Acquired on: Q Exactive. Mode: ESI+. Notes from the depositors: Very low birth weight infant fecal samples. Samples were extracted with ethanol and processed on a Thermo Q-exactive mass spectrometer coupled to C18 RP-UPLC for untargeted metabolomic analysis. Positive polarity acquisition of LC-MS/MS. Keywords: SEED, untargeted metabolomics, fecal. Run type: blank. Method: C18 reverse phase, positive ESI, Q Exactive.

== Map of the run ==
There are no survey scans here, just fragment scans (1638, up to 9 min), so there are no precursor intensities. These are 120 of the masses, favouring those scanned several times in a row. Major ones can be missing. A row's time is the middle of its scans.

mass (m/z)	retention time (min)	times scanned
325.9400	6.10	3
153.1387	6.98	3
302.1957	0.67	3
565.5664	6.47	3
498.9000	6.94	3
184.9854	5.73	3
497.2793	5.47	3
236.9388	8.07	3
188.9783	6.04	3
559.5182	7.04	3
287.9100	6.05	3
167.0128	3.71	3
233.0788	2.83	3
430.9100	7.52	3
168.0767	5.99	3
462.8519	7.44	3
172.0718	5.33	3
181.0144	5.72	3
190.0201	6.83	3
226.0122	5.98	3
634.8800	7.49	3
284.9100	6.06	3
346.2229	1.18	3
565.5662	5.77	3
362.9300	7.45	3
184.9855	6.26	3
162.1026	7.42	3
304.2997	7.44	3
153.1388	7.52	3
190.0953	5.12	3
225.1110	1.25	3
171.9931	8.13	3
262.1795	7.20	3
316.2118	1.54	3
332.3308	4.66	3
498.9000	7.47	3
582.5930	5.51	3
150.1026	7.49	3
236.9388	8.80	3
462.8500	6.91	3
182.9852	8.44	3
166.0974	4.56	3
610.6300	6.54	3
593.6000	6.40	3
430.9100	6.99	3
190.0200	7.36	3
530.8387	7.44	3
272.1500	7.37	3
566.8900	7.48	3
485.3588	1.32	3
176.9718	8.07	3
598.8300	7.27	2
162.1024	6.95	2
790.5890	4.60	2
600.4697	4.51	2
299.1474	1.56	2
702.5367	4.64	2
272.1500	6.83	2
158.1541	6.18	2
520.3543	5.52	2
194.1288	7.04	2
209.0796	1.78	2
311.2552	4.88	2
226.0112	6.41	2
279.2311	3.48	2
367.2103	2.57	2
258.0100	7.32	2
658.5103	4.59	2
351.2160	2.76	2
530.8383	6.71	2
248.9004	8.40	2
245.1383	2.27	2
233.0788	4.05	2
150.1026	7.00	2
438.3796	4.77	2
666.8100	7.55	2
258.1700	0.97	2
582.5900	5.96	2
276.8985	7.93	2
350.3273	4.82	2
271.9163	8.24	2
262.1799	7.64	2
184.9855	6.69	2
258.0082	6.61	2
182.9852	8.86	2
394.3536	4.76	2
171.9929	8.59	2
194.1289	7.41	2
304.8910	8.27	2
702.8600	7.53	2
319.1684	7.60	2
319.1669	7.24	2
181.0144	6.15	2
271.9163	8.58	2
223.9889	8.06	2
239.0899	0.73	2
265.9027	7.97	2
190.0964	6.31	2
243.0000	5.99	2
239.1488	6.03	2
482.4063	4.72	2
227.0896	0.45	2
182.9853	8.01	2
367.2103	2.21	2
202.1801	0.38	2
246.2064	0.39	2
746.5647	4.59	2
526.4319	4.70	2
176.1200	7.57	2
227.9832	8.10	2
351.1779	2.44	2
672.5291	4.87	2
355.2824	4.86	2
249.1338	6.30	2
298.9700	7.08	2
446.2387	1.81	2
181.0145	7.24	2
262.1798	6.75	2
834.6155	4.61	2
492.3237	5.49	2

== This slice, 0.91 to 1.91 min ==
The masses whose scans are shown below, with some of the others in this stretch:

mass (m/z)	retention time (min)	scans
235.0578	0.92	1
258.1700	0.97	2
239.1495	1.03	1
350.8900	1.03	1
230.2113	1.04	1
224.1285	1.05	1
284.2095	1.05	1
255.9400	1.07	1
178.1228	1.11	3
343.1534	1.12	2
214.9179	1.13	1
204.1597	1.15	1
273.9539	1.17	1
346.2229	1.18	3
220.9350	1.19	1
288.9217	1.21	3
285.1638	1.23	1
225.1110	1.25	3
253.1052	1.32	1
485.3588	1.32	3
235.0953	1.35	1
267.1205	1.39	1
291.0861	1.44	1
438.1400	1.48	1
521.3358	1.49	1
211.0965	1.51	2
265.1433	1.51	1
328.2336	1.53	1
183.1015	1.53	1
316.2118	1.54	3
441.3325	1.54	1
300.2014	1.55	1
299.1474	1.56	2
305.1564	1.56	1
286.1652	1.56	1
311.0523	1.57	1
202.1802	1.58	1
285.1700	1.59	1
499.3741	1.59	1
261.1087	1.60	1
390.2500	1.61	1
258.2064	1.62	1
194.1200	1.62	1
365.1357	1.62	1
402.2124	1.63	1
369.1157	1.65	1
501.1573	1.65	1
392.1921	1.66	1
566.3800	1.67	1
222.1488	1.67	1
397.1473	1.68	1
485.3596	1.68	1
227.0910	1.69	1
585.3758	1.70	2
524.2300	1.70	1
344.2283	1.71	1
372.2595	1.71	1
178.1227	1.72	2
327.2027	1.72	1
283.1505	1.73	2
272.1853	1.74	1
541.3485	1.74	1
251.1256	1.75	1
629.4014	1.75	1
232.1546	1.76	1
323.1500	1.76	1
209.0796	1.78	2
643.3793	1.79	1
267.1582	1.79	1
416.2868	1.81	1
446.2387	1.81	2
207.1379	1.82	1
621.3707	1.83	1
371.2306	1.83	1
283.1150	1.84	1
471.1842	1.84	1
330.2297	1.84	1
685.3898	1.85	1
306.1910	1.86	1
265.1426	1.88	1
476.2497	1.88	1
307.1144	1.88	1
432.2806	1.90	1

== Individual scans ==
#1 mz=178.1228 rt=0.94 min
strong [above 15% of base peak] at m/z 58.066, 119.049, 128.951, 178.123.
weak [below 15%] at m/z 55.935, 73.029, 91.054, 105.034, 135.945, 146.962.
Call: Ion C11H16NO+, likely [M]+ of C11H16NO; structure open. Confidence 0.83.
Peak formulas, by exact mass:
m/z 178.123 C11H16NO+ precursor
m/z 119.049 C8H7O+ loss of C3H9N
m/z 105.034 C7H5O+ loss of C4H11N
m/z 91.054 C7H7+ loss of C4H9NO
m/z 58.066 C3H8N+
Chance of each structure for C11H16NO [M]+:
trimethyl(phenacyl)azanium, C[N+](C)(C)CC(=O)c1ccccc1, p=0.52
none of these, p=0.48

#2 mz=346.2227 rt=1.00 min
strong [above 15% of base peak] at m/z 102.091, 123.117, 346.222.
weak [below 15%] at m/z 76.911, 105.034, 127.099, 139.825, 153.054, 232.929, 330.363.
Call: Ion C17H32NO6+, likely [M+H]+ of C17H31NO6; structure open. Confidence 0.70.
Peak formulas, by exact mass:
m/z 346.222 C17H32NO6+ precursor
m/z 153.054 C8H9O3+
m/z 123.117 C9H15+
m/z 105.034 C7H5O+
m/z 102.091 C5H12NO+

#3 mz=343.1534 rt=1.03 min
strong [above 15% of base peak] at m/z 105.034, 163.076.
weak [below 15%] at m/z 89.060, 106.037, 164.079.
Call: Tentatively Di(propylene glycol) dibenzoate, CC(COCC(C)OC(=O)c1ccccc1)OC(=O)c1ccccc1 (C20H22O5, [M+H]+). Confidence 0.61. Class: Benzene and substituted derivatives.
Peak formulas, by exact mass:
m/z 163.076 C10H11O2+
m/z 105.034 C7H5O+
Chance of each structure for C20H22O5 [M+H]+:
Di(propylene glycol) dibenzoate, CC(COCC(C)OC(=O)c1ccccc1)OC(=O)c1ccccc1, p=0.61
2-(2-benzoyloxypropoxy)propyl benzoate, CC(COC(=O)c1ccccc1)OCC(C)OC(=O)c1ccccc1, p=0.11
3-(3-benzoyloxypropoxy)propyl benzoate, O=C(OCCCOCCCOC(=O)c1ccccc1)c1ccccc1, p=0.10
2-(1-benzoyloxypropan-2-yloxy)propyl benzoate, CC(COC(=O)c1ccccc1)OC(C)COC(=O)c1ccccc1, p=0.09
none of these, p=0.09

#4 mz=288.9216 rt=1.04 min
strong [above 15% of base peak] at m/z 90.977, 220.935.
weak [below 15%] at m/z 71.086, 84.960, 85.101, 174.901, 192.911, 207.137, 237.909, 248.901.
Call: Likely inorganic or metal-containing ion. Confidence 0.80.

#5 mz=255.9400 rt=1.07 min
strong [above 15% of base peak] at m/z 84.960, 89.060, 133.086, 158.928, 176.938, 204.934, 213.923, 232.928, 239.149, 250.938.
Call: Likely inorganic or metal-containing ion. Confidence 0.80.

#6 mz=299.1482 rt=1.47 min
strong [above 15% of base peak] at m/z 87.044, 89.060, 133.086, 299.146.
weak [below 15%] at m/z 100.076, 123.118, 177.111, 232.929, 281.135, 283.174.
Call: Ion formula probably C13H24NaO6+. This scan alone may not settle the call. Confidence 0.51.
Peak formulas, by exact mass:
m/z 299.146 C13H24NaO6+ precursor
m/z 281.135 C13H22NaO5+ loss of H2O
m/z 177.111 C8H17O4+
m/z 133.086 C6H13O3+
m/z 123.118 C9H15+
m/z 89.060 C4H9O2+
m/z 87.044 C4H7O2+

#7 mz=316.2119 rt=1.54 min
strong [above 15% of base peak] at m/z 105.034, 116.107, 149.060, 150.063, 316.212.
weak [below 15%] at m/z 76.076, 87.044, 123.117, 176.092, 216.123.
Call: Ion C16H30NO5+, likely [M+H]+ of C16H29NO5; structure open. This scan alone may not settle the call. Confidence 0.90.
Peak formulas, by exact mass:
m/z 316.212 C16H30NO5+ precursor
m/z 216.123 C10H18NO4+
m/z 149.060 C9H9O2+
m/z 123.117 C9H15+
m/z 116.107 C6H14NO+
m/z 105.034 C7H5O+
Chance of each structure for C16H29NO5 [M+H]+:
COC(=O)CCC(=O)OCCN1C(C)(C)CC(O)CC1(C)C, p=0.40
C=C(CC(=O)OC)OOCCN1C(C)(C)CC(O)CC1(C)C, p=0.05
COC(=O)CCC(=O)OCCN1C(C)(C)CCC(O)C1(C)C, p=0.03
none of these, p=0.52

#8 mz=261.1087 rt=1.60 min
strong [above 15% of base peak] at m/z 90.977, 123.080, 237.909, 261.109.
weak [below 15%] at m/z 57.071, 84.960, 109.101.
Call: Composition C13H18NaO4+; not identified further. Another ion of the same compound would help confirm this.

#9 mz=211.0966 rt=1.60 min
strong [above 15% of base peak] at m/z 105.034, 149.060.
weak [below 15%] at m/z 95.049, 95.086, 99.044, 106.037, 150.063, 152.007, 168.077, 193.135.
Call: [M+H]+ of C11H14O4; a weak lead is 2-(2-Hydroxyethoxy)ethyl benzoate, O=C(OCCOCCO)c1ccccc1 or something close to it. Confidence 0.52. Class: Benzene and substituted derivatives.
Peak formulas, by exact mass:
m/z 149.060 C9H9O2+ loss of C2H6O2
m/z 105.034 C7H5O+
Chance of each structure for C11H14O4 [M+H]+:
2-(2-Hydroxyethoxy)ethyl benzoate, O=C(OCCOCCO)c1ccccc1, p=0.44
none of these, p=0.56

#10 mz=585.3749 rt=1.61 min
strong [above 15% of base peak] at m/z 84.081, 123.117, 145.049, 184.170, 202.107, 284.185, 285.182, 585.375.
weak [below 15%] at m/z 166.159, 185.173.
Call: Ion C30H53N2O9+, likely [M+H]+ of C30H52N2O9; structure open. This scan alone may not settle the call. Confidence 0.71.
Peak formulas, by exact mass:
m/z 585.375 C30H53N2O9+ precursor
m/z 285.182 C14H25N2O4+
m/z 284.185 C15H26NO4+
m/z 202.107 C9H16NO4+
m/z 184.170 C11H22NO+
m/z 166.159 C11H20N+
m/z 145.049 C6H9O4+
m/z 123.117 C9H15+
m/z 84.081 C5H10N+
Chance of each structure for C30H52N2O9 [M+H]+:
CC1(C)CC(O)CC(C)(C)N1CCOC(=O)CCC(=O)OC1CC(C)(C)N(CCOC(=O)CCC(=O)O)C(C)(C)C1 (in silico), p=0.10
none of these, p=0.90

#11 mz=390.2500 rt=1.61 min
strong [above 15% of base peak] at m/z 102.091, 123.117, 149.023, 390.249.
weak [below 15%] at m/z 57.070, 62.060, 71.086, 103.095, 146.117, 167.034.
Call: Ion C19H36NO7+, likely [M+H]+ of C19H35NO7; structure open. Confidence 0.83.
Peak formulas, by exact mass:
m/z 390.249 C19H36NO7+ precursor
m/z 167.034 C8H7O4+
m/z 149.023 C8H5O3+
m/z 146.117 C7H16NO2+
m/z 123.117 C9H15+
m/z 102.091 C5H12NO+
m/z 71.086 C5H11+
m/z 62.060 C2H8NO+
m/z 57.070 C4H9+
Chance of each structure for C19H35NO7 [M+H]+:
CC1(C)CC(OC(=O)CCC(=O)OCCOCCO)CC(C)(C)N1CCO (in silico), p=0.16
none of these, p=0.84

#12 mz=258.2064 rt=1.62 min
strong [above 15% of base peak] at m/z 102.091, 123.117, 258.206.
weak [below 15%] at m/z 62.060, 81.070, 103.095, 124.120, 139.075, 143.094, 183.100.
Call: Ion C14H28NO3+, likely [M+H]+ of C14H27NO3; structure open. Confidence 0.75.
Peak formulas, by exact mass:
m/z 258.206 C14H28NO3+ precursor
m/z 123.117 C9H15+
m/z 102.091 C5H12NO+
m/z 81.070 C6H9+
m/z 62.060 C2H8NO+
Chance of each structure for C14H27NO3 [M+H]+:
CCC(=O)OC1CC(C)(C)N(CCO)C(C)(C)C1 (in silico), p=0.06
CCOC(=O)C1CC(C)(C)N(CCO)C(C)(C)C1, p=0.06
none of these, p=0.88

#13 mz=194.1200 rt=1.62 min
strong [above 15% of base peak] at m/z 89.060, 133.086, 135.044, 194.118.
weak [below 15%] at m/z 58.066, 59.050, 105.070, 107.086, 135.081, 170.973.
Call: Ion C11H16NO2+, likely [M+H]+ of C11H15NO2; structure open. Confidence 0.84.
Peak formulas, by exact mass:
m/z 194.118 C11H16NO2+ precursor
m/z 135.081 C9H11O+ loss of C2H5NO
m/z 135.044 C8H7O2+ loss of C3H9N
m/z 107.086 C8H11+ loss of C3H5NO2
m/z 105.070 C8H9+ loss of C3H7NO2
m/z 59.050 C3H7O+
m/z 58.066 C3H8N+

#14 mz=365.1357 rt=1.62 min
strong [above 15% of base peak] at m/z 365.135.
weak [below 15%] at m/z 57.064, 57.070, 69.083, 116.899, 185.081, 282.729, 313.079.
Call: Composition C20H22NaO5+; not identified further. Another ion of the same compound would help confirm this.

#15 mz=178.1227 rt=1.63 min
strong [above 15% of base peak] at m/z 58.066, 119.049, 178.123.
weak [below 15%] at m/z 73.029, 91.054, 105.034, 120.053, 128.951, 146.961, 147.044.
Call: Ion C11H16NO+, likely [M]+ of C11H16NO; structure open. Confidence 0.84.
Peak formulas, by exact mass:
m/z 178.123 C11H16NO+ precursor
m/z 119.049 C8H7O+ loss of C3H9N
m/z 105.034 C7H5O+ loss of C4H11N
m/z 91.054 C7H7+ loss of C4H9NO
m/z 58.066 C3H8N+
Chance of each structure for C11H16NO [M]+:
trimethyl(phenacyl)azanium, C[N+](C)(C)CC(=O)c1ccccc1, p=0.53
none of these, p=0.47

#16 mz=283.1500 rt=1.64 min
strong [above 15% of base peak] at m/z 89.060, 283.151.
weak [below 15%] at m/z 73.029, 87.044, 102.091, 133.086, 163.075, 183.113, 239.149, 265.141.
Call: Ion C13H24NaO5+, likely [M+Na]+ of C13H24O5; structure open. This scan alone may not settle the call. Confidence 0.77.
Peak formulas, by exact mass:
m/z 283.151 C13H24NaO5+ precursor
m/z 265.141 C13H22NaO4+ loss of H2O
m/z 163.075 C10H11O2+
m/z 133.086 C6H13O3+
m/z 89.060 C4H9O2+
m/z 87.044 C4H7O2+
m/z 73.029 C3H5O2+

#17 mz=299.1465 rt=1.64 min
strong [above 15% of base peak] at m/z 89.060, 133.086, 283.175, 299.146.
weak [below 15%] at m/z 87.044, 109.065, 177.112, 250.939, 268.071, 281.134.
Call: Ion C13H24NaO6+, likely [M+Na]+ of C13H24O6; structure open. This scan alone may not settle the call. Confidence 0.86.
Peak formulas, by exact mass:
m/z 299.146 C13H24NaO6+ precursor
m/z 281.134 C13H22NaO5+ loss of H2O
m/z 177.112 C8H17O4+
m/z 133.086 C6H13O3+
m/z 109.065 C7H9O+
m/z 89.060 C4H9O2+
m/z 87.044 C4H7O2+

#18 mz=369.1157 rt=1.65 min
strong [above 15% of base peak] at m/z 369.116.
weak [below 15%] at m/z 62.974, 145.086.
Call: Ion C15H22NaO9+, likely [M+Na]+ of C15H22O9; structure open. This scan alone may not settle the call. Confidence 0.72.
Peak formulas, by exact mass:
m/z 369.116 C15H22NaO9+ precursor
m/z 145.086 C7H13O3+

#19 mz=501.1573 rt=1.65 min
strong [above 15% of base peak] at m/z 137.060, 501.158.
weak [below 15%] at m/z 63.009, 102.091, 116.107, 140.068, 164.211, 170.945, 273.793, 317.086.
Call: Composition C20H30NaO13+; not identified further. This scan alone may not settle the call.

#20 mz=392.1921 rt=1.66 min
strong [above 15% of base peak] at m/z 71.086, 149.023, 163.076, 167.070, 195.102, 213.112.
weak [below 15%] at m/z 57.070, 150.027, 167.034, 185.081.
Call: [M+NH4]+ of C17H26O9; a weak lead is Dihydrosyringin, COc1cc(CCCO)cc(OC)c1OC1OC(CO)C(O)C(O)C1O or something close to it. Confidence 0.52.
Peak formulas, by exact mass:
m/z 213.112 C11H17O4+
m/z 195.102 C11H15O3+
m/z 185.081 C9H13O4+
m/z 167.070 C9H11O3+
m/z 167.034 C8H7O4+
m/z 163.076 C10H11O2+
m/z 149.023 C8H5O3+
m/z 71.086 C5H11+
m/z 57.070 C4H9+
Chance of each structure for C17H26O9 [M+NH4]+:
Dihydrosyringin, COc1cc(CCCO)cc(OC)c1OC1OC(CO)C(O)C(O)C1O, p=0.34
none of these, p=0.66

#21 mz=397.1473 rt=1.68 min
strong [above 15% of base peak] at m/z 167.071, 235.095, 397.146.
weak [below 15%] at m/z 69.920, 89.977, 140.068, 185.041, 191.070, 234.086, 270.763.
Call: Comes out with scan 20, and together they fit one molecule, C17H26O9, as [M+NH4]+ there and [M+Na]+ here. [M+Na]+ of C17H26O9; a weak lead is Dihydrosyringin, COc1cc(CCCO)cc(OC)c1OC1OC(CO)C(O)C(O)C1O or something close to it. Confidence 0.51.
Peak formulas, by exact mass:
m/z 397.146 C17H26NaO9+ precursor
m/z 235.095 C11H16NaO4+
m/z 234.086 C11H15NaO4+•
m/z 191.070 C11H11O3+
m/z 185.041 C6H10NaO5+
m/z 167.071 C9H11O3+
Chance of each structure for C17H26O9 [M+Na]+:
Dihydrosyringin, COc1cc(CCCO)cc(OC)c1OC1OC(CO)C(O)C(O)C1O, p=0.41
none of these, p=0.59

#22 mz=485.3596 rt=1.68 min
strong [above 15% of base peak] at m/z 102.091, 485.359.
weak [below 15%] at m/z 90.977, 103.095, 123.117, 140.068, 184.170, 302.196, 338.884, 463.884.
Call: [M+H]+ of C26H48N2O6, probably CC1(C)CC(OC(=O)CCC(=O)OC2CC(C)(C)N(CCO)C(C)(C)C2)CC(C)(C)N1CCO. Confidence 0.71. Class: Piperidines.
Peak formulas, by exact mass:
m/z 485.359 C26H49N2O6+ precursor
m/z 302.196 C15H28NO5+
m/z 184.170 C11H22NO+
m/z 123.117 C9H15+
m/z 102.091 C5H12NO+
Chance of each structure for C26H48N2O6 [M+H]+:
CC1(C)CC(OC(=O)CCC(=O)OC2CC(C)(C)N(CCO)C(C)(C)C2)CC(C)(C)N1CCO, p=0.71
CCON1C(C)(C)CC(OC(=O)CCC(=O)OC2CC(C)(C)N(OCC)C(C)(C)C2)CC1(C)C, p=0.04
none of these, p=0.25

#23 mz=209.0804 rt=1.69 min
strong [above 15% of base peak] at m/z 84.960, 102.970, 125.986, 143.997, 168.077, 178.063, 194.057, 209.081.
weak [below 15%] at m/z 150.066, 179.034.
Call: Ion formula probably C11H13O4+. This scan alone may not settle the call. Some main peaks are unassigned, so the spectrum may be mixed.

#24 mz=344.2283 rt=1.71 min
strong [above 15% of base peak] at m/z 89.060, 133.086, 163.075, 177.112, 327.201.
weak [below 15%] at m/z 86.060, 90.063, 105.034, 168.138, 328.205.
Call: heptaethylene glycol, OCCOCCOCCOCCOCCOCCOCCO; C14H30O8, [M+NH4]+. No standard was run. Confidence 0.95. Class: Organooxygen compounds.
Peak formulas, by exact mass:
m/z 327.201 C14H31O8+ loss of NH3
m/z 177.112 C8H17O4+
m/z 168.138 C10H18NO+
m/z 163.075 C10H11O2+
m/z 133.086 C6H13O3+
m/z 105.034 C7H5O+
m/z 89.060 C4H9O2+
Chance of each structure for C14H30O8 [M+NH4]+:
heptaethylene glycol, OCCOCCOCCOCCOCCOCCOCCO, p=0.95
none of these, p=0.05

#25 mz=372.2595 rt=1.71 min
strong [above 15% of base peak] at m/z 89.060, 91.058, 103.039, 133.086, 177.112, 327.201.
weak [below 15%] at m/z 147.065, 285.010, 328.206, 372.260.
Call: Ion C16H38NO8+, likely [M+NH4]+ of C16H34O8; structure open. Confidence 0.84. Class: Organooxygen compounds.
Peak formulas, by exact mass:
m/z 372.260 C16H38NO8+ precursor
m/z 327.201 C14H31O8+ loss of C2H7N
m/z 177.112 C8H17O4+
m/z 147.065 C6H11O4+
m/z 133.086 C6H13O3+
m/z 103.039 C4H7O3+
m/z 89.060 C4H9O2+

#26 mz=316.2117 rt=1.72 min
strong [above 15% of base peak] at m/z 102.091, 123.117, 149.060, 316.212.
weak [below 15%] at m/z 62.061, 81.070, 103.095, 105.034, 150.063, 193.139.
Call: [M+H]+ of C16H29NO5; a weak lead is COC(=O)CCC(=O)OCCN1C(C)(C)CC(O)CC1(C)C or something close to it. This scan alone may not settle the call. Confidence 0.51.
Peak formulas, by exact mass:
m/z 316.212 C16H30NO5+ precursor
m/z 149.060 C9H9O2+
m/z 123.117 C9H15+
m/z 105.034 C7H5O+
m/z 102.091 C5H12NO+
m/z 81.070 C6H9+
m/z 62.061 C2H8NO+
Chance of each structure for C16H29NO5 [M+H]+:
COC(=O)CCC(=O)OCCN1C(C)(C)CC(O)CC1(C)C, p=0.36
C=C(CC(=O)OC)OOCCN1C(C)(C)CC(O)CC1(C)C, p=0.04
none of these, p=0.60

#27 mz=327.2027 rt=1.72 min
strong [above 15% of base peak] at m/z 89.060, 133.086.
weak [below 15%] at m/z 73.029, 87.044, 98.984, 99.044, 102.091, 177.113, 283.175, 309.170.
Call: Comes out with scan 24, and together they fit one molecule, C14H30O8, as [M+NH4]+ there and [M+H]+ here. Tentatively heptaethylene glycol, OCCOCCOCCOCCOCCOCCOCCO (C14H30O8, [M+H]+). Confidence 0.58. Class: Organooxygen compounds.
Peak formulas, by exact mass:
m/z 283.175 C12H27O7+ loss of C2H4O
m/z 177.113 C8H17O4+
m/z 133.086 C6H13O3+
m/z 99.044 C5H7O2+
m/z 89.060 C4H9O2+
m/z 87.044 C4H7O2+
Chance of each structure for C14H30O8 [M+H]+:
heptaethylene glycol, OCCOCCOCCOCCOCCOCCOCCO, p=0.58
none of these, p=0.42

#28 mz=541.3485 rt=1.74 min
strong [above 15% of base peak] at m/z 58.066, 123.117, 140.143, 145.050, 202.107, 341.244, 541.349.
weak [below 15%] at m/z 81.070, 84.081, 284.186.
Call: Ion C28H49N2O8+, likely [M+H]+ of C28H48N2O8; structure open. Confidence 0.90.
Peak formulas, by exact mass:
m/z 541.349 C28H49N2O8+ precursor
m/z 341.244 C18H33N2O4+
m/z 284.186 C15H26NO4+
m/z 202.107 C9H16NO4+
m/z 145.050 C6H9O4+
m/z 140.143 C9H18N+
m/z 123.117 C9H15+
m/z 84.081 C5H10N+
m/z 81.070 C6H9+
m/z 58.066 C3H8N+
Chance of each structure for C28H48N2O8 [M+H]+:
CC1(C)CC(OC(=O)CCC(=O)OCCOC(=O)CCC(=O)OC2CC(C)(C)NC(C)(C)C2)CC(C)(C)N1 (in silico), p=0.16
none of these, p=0.84

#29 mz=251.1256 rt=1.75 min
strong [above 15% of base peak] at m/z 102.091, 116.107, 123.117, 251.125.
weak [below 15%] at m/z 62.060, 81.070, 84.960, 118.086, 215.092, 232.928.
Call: Ion formula probably C12H20NaO4+. This scan alone may not settle the call.

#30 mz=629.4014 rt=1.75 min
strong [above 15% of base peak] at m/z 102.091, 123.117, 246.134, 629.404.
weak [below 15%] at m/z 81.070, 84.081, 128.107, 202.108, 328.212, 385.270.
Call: Ion formula probably C32H57N2O10+. Confidence 0.60.
Peak formulas, by exact mass:
m/z 629.404 C32H57N2O10+ precursor
m/z 385.270 C20H37N2O5+
m/z 328.212 C17H30NO5+
m/z 246.134 C11H20NO5+
m/z 202.108 C9H16NO4+
m/z 128.107 C7H14NO+
m/z 123.117 C9H15+
m/z 102.091 C5H12NO+
m/z 84.081 C5H10N+
m/z 81.070 C6H9+
Chance of each structure for C32H56N2O10 [M+H]+:
CC1(C)CC(OC(=O)CCC(=O)OCCOC(=O)CCC(=O)OC2CC(C)(C)N(CCO)C(C)(C)C2)CC(C)(C)N1CCO (in silico), p=0.14
none of these, p=0.86

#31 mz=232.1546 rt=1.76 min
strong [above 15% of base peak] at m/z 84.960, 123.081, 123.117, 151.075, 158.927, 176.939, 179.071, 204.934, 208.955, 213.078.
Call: Ion formula probably C11H22NO4+. Some main peaks are unassigned, so the spectrum may be mixed.

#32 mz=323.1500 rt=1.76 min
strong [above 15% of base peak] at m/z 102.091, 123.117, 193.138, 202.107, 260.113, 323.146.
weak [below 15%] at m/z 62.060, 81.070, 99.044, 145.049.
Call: By mass alone: 123.117 C9H15+, 81.070 C6H9+, 62.060 C2H8NO+.

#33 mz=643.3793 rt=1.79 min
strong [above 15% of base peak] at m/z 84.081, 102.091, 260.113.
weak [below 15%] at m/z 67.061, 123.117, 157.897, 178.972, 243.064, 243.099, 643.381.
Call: By mass alone: 123.117 C9H15+, 84.081 C5H10N+.

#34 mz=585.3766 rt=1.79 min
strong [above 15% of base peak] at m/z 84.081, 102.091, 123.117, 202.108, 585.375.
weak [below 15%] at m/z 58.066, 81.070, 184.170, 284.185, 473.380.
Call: Ion formula probably C30H53N2O9+. Confidence 0.69.
Peak formulas, by exact mass:
m/z 585.375 C30H53N2O9+ precursor
m/z 284.185 C15H26NO4+
m/z 202.108 C9H16NO4+
m/z 184.170 C11H22NO+
m/z 123.117 C9H15+
m/z 102.091 C5H12NO+
m/z 84.081 C5H10N+
m/z 81.070 C6H9+
m/z 58.066 C3H8N+
Chance of each structure for C30H52N2O9 [M+H]+:
CC1(C)CC(OC(=O)CCC(=O)OC2CC(C)(C)N(CCOC(=O)CCC(=O)O)C(C)(C)C2)CC(C)(C)N1CCO (in silico), p=0.10
none of these, p=0.90

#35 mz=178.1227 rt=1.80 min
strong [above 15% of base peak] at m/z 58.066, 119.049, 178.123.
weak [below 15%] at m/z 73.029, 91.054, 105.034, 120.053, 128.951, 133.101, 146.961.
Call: Ion C11H16NO+, likely [M]+ of C11H16NO; structure open. Confidence 0.84.
Peak formulas, by exact mass:
m/z 178.123 C11H16NO+ precursor
m/z 133.101 C10H13+ loss of CH3NO
m/z 119.049 C8H7O+ loss of C3H9N
m/z 105.034 C7H5O+ loss of C4H11N
m/z 91.054 C7H7+ loss of C4H9NO
m/z 58.066 C3H8N+
Chance of each structure for C11H16NO [M]+:
trimethyl(phenacyl)azanium, C[N+](C)(C)CC(=O)c1ccccc1, p=0.52
none of these, p=0.48

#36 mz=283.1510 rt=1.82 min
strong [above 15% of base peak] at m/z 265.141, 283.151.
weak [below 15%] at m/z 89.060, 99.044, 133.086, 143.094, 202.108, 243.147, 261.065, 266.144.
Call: Ion formula probably C13H24NaO5+. This scan alone may not settle the call. Confidence 0.77.
Peak formulas, by exact mass:
m/z 283.151 C13H24NaO5+ precursor
m/z 265.141 C13H22NaO4+ loss of H2O
m/z 133.086 C6H13O3+
m/z 99.044 C5H7O2+
m/z 89.060 C4H9O2+

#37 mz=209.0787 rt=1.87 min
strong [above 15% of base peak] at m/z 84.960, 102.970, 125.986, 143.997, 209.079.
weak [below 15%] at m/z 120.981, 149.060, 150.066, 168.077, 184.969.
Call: Composition C9H14NaO4+; not identified further. Another ion of the same compound would help confirm this. Some main peaks are unassigned, so the spectrum may be mixed.

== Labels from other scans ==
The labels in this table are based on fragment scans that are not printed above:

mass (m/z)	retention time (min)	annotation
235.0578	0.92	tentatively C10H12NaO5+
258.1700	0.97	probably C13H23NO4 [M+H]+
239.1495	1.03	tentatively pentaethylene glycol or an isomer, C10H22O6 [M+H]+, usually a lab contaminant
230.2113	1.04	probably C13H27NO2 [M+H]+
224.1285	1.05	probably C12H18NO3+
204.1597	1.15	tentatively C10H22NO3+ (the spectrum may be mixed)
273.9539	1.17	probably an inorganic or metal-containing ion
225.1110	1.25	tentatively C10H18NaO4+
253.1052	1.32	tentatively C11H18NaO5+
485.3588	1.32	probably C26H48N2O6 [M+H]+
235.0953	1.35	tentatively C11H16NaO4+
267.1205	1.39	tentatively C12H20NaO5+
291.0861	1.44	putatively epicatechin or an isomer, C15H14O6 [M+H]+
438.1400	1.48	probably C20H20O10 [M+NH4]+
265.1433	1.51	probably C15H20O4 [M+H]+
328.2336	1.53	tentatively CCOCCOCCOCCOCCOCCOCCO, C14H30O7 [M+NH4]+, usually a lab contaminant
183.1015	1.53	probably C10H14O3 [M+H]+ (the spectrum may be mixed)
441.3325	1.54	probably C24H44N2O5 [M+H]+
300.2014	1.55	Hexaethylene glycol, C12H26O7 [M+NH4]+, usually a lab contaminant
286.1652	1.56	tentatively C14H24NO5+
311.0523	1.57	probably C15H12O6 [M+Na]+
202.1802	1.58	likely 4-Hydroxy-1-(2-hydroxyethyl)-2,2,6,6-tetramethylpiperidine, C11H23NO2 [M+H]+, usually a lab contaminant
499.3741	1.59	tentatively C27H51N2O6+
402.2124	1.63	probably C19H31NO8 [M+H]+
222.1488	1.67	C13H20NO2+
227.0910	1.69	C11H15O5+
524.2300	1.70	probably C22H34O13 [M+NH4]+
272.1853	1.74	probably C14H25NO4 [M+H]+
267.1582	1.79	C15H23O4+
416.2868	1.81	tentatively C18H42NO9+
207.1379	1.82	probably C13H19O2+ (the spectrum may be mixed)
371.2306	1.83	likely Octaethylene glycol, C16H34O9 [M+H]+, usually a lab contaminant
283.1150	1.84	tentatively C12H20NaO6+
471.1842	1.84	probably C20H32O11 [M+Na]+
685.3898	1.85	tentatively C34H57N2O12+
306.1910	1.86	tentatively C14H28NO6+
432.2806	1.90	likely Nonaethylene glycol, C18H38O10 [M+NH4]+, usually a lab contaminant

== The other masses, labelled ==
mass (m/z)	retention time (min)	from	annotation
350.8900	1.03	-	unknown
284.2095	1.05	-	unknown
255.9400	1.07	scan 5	probably an inorganic or metal-containing ion
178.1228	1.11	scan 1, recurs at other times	probably C11H16NO [M]+ (perhaps background, or a peak's tail)
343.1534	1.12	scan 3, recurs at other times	tentatively Di(propylene glycol) dibenzoate, C20H22O5 [M+H]+, usually a lab contaminant (perhaps background, or a peak's tail)
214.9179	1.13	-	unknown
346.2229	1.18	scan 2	probably C17H31NO6 [M+H]+
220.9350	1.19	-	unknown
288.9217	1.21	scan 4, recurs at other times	probably an inorganic or metal-containing ion (perhaps background, or a peak's tail)
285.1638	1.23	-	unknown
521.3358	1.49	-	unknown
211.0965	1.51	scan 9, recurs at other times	tentatively 2-(2-Hydroxyethoxy)ethyl benzoate or an isomer, C11H14O4 [M+H]+, usually a lab contaminant (perhaps background, or a peak's tail)
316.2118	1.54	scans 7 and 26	tentatively COC(=O)CCC(=O)OCCN1C(C)(C)CC(O)CC1(C)C or an isomer, C16H29NO5 [M+H]+, usually a lab contaminant
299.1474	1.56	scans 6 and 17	probably C13H24O6 [M+Na]+
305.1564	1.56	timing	probably [M+Na]+ of the molecule that gives 300.2014 (Hexaethylene glycol), usually a lab contaminant
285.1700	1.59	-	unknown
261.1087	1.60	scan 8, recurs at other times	probably C13H18NaO4+ (perhaps background, or a peak's tail)
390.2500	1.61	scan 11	probably C19H35NO7 [M+H]+
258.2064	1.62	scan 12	probably C14H27NO3 [M+H]+
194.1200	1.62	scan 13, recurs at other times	probably C11H15NO2 [M+H]+ (perhaps background, or a peak's tail)
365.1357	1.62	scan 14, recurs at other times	probably C20H22NaO5+ (perhaps background, or a peak's tail)
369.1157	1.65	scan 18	probably C15H22O9 [M+Na]+
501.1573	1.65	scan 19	probably C20H30NaO13+
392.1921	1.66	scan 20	tentatively Dihydrosyringin or an isomer, C17H26O9 [M+NH4]+
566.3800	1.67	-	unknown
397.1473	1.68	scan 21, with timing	probably [M+Na]+ of the molecule that gives 392.1921 (tentatively Dihydrosyringin or an isomer)
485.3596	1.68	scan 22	likely CC1(C)CC(OC(=O)CCC(=O)OC2CC(C)(C)N(CCO)C(C)(C)C2)CC(C)(C)N1CCO, C26H48N2O6 [M+H]+, usually a lab contaminant
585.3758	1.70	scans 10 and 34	probably C30H52N2O9 [M+H]+
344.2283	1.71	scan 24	heptaethylene glycol, C14H30O8 [M+NH4]+, usually a lab contaminant
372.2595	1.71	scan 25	probably C16H34O8 [M+NH4]+
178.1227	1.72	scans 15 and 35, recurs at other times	probably C11H16NO [M]+ (perhaps background, or a peak's tail)
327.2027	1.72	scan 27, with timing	probably [M+H]+ of the molecule that gives 344.2283 (heptaethylene glycol), usually a lab contaminant
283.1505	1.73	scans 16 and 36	probably C13H24O5 [M+Na]+
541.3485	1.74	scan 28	probably C28H48N2O8 [M+H]+
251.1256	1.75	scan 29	tentatively C12H20NaO4+
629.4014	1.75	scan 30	tentatively C32H57N2O10+
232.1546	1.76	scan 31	tentatively C11H22NO4+ (the spectrum may be mixed)
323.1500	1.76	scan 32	unknown
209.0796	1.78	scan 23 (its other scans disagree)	tentatively C11H13O4+ (the spectrum may be mixed)
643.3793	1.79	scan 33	unknown
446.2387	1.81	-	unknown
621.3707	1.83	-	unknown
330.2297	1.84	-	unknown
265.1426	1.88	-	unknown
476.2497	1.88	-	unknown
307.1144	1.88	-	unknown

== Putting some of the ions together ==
- At 1.55 min, 2 masses probably come from one molecule, Hexaethylene glycol (C12H26O7), usually a lab contaminant: 300.2014 [M+NH4]+ and 305.1564 [M+Na]+.
- At 1.66 min, 2 masses probably come from one molecule, tentatively Dihydrosyringin or an isomer (C17H26O9): 392.1921 [M+NH4]+ and 397.1473 [M+Na]+.
- At 1.71 min, 2 masses probably come from one molecule, heptaethylene glycol (C14H30O8), usually a lab contaminant: 344.2283 [M+NH4]+ and 327.2027 [M+H]+.